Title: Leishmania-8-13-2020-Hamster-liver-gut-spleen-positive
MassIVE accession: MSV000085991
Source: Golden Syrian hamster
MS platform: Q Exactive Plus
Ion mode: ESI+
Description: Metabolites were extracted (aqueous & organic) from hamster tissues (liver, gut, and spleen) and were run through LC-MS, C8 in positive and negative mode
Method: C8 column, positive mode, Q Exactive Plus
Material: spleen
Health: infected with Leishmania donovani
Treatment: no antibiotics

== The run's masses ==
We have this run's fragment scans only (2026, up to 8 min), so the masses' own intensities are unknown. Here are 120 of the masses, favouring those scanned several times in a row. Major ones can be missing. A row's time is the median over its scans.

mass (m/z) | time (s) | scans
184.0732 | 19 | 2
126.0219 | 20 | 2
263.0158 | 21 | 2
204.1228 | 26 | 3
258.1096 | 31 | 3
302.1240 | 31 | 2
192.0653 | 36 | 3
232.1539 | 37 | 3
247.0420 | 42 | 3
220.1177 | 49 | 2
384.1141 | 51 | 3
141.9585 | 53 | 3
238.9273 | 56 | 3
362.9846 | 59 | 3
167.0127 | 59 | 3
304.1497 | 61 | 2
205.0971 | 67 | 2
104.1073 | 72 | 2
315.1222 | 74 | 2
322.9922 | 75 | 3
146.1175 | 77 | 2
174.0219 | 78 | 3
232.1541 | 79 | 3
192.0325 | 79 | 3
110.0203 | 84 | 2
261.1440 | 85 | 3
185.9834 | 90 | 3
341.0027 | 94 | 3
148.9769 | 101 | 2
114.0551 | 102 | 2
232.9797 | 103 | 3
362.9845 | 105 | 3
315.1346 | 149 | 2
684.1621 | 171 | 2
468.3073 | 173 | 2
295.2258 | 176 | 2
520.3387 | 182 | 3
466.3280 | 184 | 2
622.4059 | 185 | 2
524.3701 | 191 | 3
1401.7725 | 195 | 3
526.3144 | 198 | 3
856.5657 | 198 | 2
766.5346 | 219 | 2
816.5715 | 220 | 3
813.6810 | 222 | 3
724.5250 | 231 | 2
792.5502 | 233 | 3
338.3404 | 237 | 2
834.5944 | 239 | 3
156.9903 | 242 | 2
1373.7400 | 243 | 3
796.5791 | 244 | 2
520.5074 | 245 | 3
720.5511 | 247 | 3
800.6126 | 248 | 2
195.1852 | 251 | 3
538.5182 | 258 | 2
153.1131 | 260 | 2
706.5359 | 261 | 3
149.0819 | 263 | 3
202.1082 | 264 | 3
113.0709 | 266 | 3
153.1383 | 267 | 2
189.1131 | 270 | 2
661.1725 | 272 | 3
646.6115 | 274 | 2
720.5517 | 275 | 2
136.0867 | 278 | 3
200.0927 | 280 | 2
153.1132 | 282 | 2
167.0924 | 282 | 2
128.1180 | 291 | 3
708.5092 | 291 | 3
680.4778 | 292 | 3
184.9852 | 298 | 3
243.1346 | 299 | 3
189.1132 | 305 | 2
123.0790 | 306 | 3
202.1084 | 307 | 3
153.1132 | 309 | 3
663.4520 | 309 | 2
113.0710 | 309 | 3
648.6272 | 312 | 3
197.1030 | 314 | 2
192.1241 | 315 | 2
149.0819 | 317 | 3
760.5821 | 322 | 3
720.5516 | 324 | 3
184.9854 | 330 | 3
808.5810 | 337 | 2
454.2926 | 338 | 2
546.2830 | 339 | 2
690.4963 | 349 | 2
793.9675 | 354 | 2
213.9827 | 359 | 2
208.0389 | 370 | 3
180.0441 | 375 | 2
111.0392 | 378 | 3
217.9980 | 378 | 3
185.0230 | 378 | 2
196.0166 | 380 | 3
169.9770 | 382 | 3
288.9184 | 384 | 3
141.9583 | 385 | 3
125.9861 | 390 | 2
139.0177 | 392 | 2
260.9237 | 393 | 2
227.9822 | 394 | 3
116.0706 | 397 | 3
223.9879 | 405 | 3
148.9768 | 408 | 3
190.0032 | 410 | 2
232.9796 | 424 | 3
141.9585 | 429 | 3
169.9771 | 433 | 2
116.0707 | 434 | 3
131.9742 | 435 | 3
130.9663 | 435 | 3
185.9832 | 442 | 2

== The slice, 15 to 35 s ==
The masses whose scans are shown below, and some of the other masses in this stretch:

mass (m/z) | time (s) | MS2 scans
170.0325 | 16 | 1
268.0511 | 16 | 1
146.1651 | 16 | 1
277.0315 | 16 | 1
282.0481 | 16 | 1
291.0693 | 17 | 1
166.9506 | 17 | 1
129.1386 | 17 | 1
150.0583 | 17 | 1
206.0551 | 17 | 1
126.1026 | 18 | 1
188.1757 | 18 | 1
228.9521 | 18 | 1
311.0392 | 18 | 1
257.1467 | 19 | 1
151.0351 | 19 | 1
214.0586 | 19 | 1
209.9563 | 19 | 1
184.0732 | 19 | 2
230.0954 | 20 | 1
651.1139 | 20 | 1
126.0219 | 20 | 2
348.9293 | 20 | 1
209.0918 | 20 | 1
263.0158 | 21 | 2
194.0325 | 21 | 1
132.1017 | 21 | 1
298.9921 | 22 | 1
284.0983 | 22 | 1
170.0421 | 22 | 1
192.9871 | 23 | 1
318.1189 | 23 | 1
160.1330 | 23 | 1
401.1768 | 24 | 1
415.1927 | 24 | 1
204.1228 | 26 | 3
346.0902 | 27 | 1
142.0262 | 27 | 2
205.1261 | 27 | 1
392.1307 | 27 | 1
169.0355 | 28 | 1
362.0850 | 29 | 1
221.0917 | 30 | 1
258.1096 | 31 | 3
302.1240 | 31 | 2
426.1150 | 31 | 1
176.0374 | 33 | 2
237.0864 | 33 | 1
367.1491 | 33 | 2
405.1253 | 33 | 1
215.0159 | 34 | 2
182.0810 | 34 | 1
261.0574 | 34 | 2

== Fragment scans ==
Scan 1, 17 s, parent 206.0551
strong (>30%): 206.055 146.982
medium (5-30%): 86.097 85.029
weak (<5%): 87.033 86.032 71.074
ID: Likely Phosphocholine, C[N+](C)(C)CCOP(=O)([O-])O (C5H14NO4P, [M+Na]+). Confidence 0.90. Class: Organic phosphoric acids and derivatives.
Structure candidates for C5H14NO4P [M+Na]+, most likely first: Phosphocholine, C[N+](C)(C)CCOP(=O)([O-])O: 0.90; other: 0.10
Assigned peaks: 86.097: C5H12N+; 146.982: C2H5NaO4P+ loss of C3H9N; 206.055: precursor

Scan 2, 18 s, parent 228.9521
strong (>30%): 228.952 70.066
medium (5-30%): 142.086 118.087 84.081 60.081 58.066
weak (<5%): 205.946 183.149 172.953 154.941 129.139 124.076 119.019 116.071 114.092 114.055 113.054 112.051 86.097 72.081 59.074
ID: No confident formula. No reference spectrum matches.

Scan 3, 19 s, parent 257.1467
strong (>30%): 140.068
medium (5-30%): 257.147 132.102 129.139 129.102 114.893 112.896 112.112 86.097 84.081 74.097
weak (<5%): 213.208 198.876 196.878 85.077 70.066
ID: Ion formula probably C10H22N2NaO4+. Confidence 0.82. Class: Carboxylic acids and derivatives. A better scan would help confirm this.
Assigned peaks: 74.097: C4H12N+; 84.081: C5H10N+; 86.097: C5H12N+; 112.112: C7H14N+; 129.102: C6H13N2O+; 129.139: C7H17N2+; 132.102: C6H14NO2+; 140.068: C5H11NNaO2+; 257.147: precursor

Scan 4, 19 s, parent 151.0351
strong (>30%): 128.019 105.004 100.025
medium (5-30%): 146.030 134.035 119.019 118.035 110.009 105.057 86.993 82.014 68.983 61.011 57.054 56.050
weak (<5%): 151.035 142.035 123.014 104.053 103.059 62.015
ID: Probably not a sample metabolite as such: magnesium adduct ion, MgC5H7N2O2+. Confidence 0.79.

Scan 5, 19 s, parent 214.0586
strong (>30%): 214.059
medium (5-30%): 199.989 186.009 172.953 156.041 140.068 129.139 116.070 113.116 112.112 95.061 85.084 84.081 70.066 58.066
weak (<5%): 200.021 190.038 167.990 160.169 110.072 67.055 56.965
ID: Ion formula probably C6H13KN3O3+. Another ion of the same compound would help confirm this.

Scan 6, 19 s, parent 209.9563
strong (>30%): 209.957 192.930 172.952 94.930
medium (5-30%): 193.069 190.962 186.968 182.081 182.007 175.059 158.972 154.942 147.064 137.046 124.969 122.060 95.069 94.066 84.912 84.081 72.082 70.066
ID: Mass differences fit NH3 to 192.930. No confident formula. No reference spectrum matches.

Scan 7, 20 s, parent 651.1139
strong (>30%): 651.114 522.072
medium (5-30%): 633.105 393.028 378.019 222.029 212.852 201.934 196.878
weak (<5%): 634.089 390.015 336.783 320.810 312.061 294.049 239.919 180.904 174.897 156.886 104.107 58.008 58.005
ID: Mass differences fit H2O to 633.105, C5H7NO3 to 522.072. Small ions: 104.107 C5H14NO+. No confident formula. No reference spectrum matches.

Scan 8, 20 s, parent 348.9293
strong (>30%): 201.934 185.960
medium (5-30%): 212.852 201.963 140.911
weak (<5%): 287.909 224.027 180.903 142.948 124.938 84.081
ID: Reads as inorganic or metal-containing ion. Confidence 0.80.

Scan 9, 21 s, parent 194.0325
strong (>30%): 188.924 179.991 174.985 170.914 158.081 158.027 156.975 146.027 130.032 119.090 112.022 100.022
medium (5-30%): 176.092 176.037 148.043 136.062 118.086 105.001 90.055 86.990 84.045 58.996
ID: Small ions: 90.055 C3H8NO2+, 84.045 C4H6NO+. Possible markers: 84.045 (glutamate or glutamine fragment). No confident formula. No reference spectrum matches.

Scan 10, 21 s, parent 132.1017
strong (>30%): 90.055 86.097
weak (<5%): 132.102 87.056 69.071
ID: [M+H]+ of C6H13NO2; a weak lead is Leucine, CC(C)CC(N)C(=O)O or something close to it. Confidence 0.55. Class: Carboxylic acids and derivatives.
Assigned peaks: 86.097: C5H12N+ loss of CH2O2; 90.055: C3H8NO2+ loss of C3H6; 132.102: precursor

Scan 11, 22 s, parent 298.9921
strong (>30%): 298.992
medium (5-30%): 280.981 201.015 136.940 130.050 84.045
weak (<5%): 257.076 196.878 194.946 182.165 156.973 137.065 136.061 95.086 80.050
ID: Ion formula probably C6H13KO9P+. A better scan would help confirm this.

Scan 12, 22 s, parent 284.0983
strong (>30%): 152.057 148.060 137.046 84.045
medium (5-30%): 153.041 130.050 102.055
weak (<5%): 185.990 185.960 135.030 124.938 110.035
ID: [M+H]+ of C10H13N5O5; best candidate, uncertain: Guanosine, Nc1nc2c(ncn2C2OC(CO)C(O)C2O)c(=O)[nH]1. Confidence 0.70.
Structure candidates for C10H13N5O5 [M+H]+, most likely first: Guanosine, Nc1nc2c(ncn2C2OC(CO)C(O)C2O)c(=O)[nH]1: 0.70; other: 0.30
Assigned peaks: 84.045: C4H6NO+; 102.055: C4H8NO2+; 130.050: C5H8NO3+; 148.060: C5H10NO4+; 152.057: C5H6N5O+; 153.041: C5H5N4O2+

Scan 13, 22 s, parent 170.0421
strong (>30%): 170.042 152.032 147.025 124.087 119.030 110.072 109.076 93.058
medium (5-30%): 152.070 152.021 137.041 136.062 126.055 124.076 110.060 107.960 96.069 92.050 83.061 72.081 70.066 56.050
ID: Ion formula probably C5H9NNaO4+. A better scan would help confirm this.

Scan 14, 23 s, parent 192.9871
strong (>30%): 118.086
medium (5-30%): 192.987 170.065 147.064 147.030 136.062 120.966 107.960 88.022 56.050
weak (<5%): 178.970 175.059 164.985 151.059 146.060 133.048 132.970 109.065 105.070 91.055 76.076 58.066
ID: No confident formula. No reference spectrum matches.

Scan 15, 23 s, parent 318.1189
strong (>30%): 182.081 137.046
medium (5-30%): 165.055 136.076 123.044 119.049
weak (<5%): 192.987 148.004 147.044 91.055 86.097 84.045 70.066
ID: Candidate ion formulas, none certain: C14H24NO3S2+, score 0.17. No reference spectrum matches.

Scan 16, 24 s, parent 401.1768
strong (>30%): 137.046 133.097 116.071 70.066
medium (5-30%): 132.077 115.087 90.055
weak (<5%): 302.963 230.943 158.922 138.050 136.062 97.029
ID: Small ions: 133.097 C5H13N2O2+, 116.071 C5H10NO2+, 115.087 C5H11N2O+, 90.055 C3H8NO2+, 70.066 C4H8N+. Possible markers: 70.066 (proline immonium). Candidate ion formulas, none certain: C15H25N6O7+, score 0.25. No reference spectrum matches.

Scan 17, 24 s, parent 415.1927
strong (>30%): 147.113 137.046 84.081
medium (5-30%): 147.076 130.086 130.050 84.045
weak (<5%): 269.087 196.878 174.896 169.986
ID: Small ions: 147.113 C6H15N2O2+, 147.076 C5H11N2O3+, 130.050 C5H8NO3+, 84.081 C5H10N+, 84.045 C4H6NO+. Possible markers: 84.081 (lysine or pipecolate immonium). Candidate ion formulas, none certain: C16H27N6O7+, score 0.17. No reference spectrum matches.

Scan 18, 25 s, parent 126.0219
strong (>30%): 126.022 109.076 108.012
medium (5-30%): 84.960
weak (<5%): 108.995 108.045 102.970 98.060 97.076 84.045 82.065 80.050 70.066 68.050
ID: [M+H]+ of C2H7NO3S: Taurine, NCCS(=O)(=O)O.

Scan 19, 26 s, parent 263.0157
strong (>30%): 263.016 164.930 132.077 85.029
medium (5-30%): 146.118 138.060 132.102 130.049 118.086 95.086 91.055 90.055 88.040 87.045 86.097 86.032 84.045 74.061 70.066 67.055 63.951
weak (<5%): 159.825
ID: Reads as inorganic or metal-containing ion. A better scan would help confirm this. Confidence 0.78.

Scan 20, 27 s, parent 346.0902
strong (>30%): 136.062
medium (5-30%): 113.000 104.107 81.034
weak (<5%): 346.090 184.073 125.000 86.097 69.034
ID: [M+H]+ of C11H16N5O6P; best candidate, uncertain: COP(=O)(O)OC1CC(n2cnc3c(N)ncnc32)OC1CO. Confidence 0.68.
Structure candidates for C11H16N5O6P [M+H]+, most likely first: COP(=O)(O)OC1CC(n2cnc3c(N)ncnc32)OC1CO: 0.68; other: 0.32
Assigned peaks: 81.034: C5H5O+; 104.107: C5H14NO+; 113.000: CH6O4P+; 346.090: precursor

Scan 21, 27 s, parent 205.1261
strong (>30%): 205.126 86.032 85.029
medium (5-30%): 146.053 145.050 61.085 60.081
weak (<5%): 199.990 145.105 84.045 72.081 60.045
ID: Composition C9H18NO4+; not identified further. What was isolated is the M+1 isotope of that ion. Confidence 0.98.

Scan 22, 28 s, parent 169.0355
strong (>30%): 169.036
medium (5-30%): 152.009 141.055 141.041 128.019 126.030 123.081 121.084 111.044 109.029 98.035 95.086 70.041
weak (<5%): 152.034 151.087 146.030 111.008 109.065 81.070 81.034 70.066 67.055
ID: [M+H]+ of C5H4N4O3; best candidate, uncertain: Uric acid, O=c1[nH]c(=O)c2[nH]c(O)nc2[nH]1.

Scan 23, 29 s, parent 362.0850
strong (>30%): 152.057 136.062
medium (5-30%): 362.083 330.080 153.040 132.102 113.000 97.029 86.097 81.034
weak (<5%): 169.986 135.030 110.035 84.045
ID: Ion formula probably C11H17N5O7P+. Confidence 0.57. Class: Purine nucleotides.
Assigned peaks: 81.034: C5H5O+; 84.045: C4H6NO+; 86.097: C5H12N+; 97.029: C5H5O2+; 113.000: CH6O4P+; 132.102: C6H14NO2+; 362.083: precursor

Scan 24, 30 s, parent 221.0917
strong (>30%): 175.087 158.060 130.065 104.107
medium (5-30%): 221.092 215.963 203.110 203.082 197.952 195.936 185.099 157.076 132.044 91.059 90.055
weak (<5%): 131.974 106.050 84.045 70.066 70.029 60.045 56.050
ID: Ion formula probably C11H13N2O3+. Confidence 0.69.
Structure candidates for C11H12N2O3 [M+H]+, most likely first: Oxindolylalanine, NC(CC1C(=O)Nc2ccccc21)C(=O)O: 0.30; other: 0.70
Assigned peaks: 56.050: C3H6N+; 60.045: C2H6NO+; 70.029: C3H4NO+; 90.055: C3H8NO2+; 130.065: C9H8N+ loss of C2H5NO3; 132.044: C8H6NO+ loss of C3H7NO2; 157.076: C10H9N2+ loss of CH2O2 + H2O; 158.060: C10H8NO+ loss of CH5NO2; 175.087: C10H11N2O+ loss of CH2O2; 203.082: C11H11N2O2+ loss of H2O; 221.092: precursor

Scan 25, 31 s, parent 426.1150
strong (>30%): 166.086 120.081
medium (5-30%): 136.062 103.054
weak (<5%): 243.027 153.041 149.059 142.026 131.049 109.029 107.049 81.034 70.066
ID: Candidate ion formulas, none certain: C20H21NNaO8+, score 0.71. If right, neutral C20H21NO8, [M+Na]+. If C20H21NNaO8+: fragment formulas: 166.086 C9H12NO2+, 136.062 C4H10NO4+, 120.081 C8H10N+, 103.054 C8H7+. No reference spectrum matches.

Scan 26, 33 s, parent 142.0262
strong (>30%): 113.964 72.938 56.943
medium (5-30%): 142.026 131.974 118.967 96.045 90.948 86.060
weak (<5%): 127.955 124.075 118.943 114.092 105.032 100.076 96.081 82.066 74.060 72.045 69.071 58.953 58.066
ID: Reads as inorganic or metal-containing ion. Confidence 0.80.

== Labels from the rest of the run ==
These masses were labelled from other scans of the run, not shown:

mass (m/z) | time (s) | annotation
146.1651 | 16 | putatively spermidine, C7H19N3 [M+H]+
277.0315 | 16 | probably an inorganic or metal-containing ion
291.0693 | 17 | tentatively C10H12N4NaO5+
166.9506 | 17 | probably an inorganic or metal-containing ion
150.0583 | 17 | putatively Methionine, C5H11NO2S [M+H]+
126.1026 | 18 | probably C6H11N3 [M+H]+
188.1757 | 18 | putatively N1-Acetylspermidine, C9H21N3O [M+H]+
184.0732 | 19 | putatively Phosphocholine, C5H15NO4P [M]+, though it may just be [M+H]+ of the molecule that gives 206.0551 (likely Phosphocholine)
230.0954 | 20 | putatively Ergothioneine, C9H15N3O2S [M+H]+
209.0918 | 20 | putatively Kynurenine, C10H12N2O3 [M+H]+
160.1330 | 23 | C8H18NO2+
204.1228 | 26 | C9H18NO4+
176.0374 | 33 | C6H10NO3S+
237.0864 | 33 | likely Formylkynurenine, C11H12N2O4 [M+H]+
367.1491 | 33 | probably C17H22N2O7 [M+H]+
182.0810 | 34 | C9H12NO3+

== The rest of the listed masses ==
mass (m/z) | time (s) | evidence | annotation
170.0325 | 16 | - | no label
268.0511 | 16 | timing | probably [M+K]+ of the molecule that gives 230.0954 (putatively Ergothioneine)
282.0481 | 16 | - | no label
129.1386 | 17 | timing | probably [M+H-NH3]+ of the molecule that gives 146.1651 (putatively spermidine)
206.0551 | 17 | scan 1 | likely Phosphocholine, C5H14NO4P [M+Na]+
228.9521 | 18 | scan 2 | no label
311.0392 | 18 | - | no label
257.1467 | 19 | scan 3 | tentatively C10H22N2NaO4+
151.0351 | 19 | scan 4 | probably a magnesium adduct ion
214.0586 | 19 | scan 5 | tentatively C6H13KN3O3+
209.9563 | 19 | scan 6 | no label
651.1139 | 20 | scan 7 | no label
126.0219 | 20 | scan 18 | likely Taurine, C2H7NO3S [M+H]+
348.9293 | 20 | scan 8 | probably an inorganic or metal-containing ion
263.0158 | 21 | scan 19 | probably an inorganic or metal-containing ion
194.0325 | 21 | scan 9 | no label
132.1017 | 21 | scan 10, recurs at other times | tentatively Leucine or an isomer, C6H13NO2 [M+H]+ (perhaps background, or a peak's tail)
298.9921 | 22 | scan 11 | tentatively C6H13KO9P+
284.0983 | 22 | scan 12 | tentatively Guanosine, C10H13N5O5 [M+H]+
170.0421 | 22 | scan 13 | tentatively C5H9NNaO4+
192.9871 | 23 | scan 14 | no label
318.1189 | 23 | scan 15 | no label
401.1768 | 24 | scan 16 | no label
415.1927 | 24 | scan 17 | no label
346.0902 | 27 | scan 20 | tentatively COP(=O)(O)OC1CC(n2cnc3c(N)ncnc32)OC1CO, C11H16N5O6P [M+H]+
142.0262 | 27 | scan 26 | probably an inorganic or metal-containing ion
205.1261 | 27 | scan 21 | perhaps an isotope peak of C9H18NO4+
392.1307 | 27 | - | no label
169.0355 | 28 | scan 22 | tentatively Uric acid, C5H4N4O3 [M+H]+
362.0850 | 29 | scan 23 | tentatively C11H17N5O7P+
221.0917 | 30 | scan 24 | tentatively C11H13N2O3+
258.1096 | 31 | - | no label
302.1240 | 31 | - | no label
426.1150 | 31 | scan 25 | no label
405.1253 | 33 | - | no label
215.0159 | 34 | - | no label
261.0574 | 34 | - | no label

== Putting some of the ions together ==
- At 16 s, 2 masses probably come from one molecule, putatively spermidine (C7H19N3): 146.1651 [M+H]+ and 129.1386 [M+H-NH3]+.
- At 20 s, 2 masses probably come from one molecule, putatively Ergothioneine (C9H15N3O2S): 230.0954 [M+H]+ and 268.0511 [M+K]+.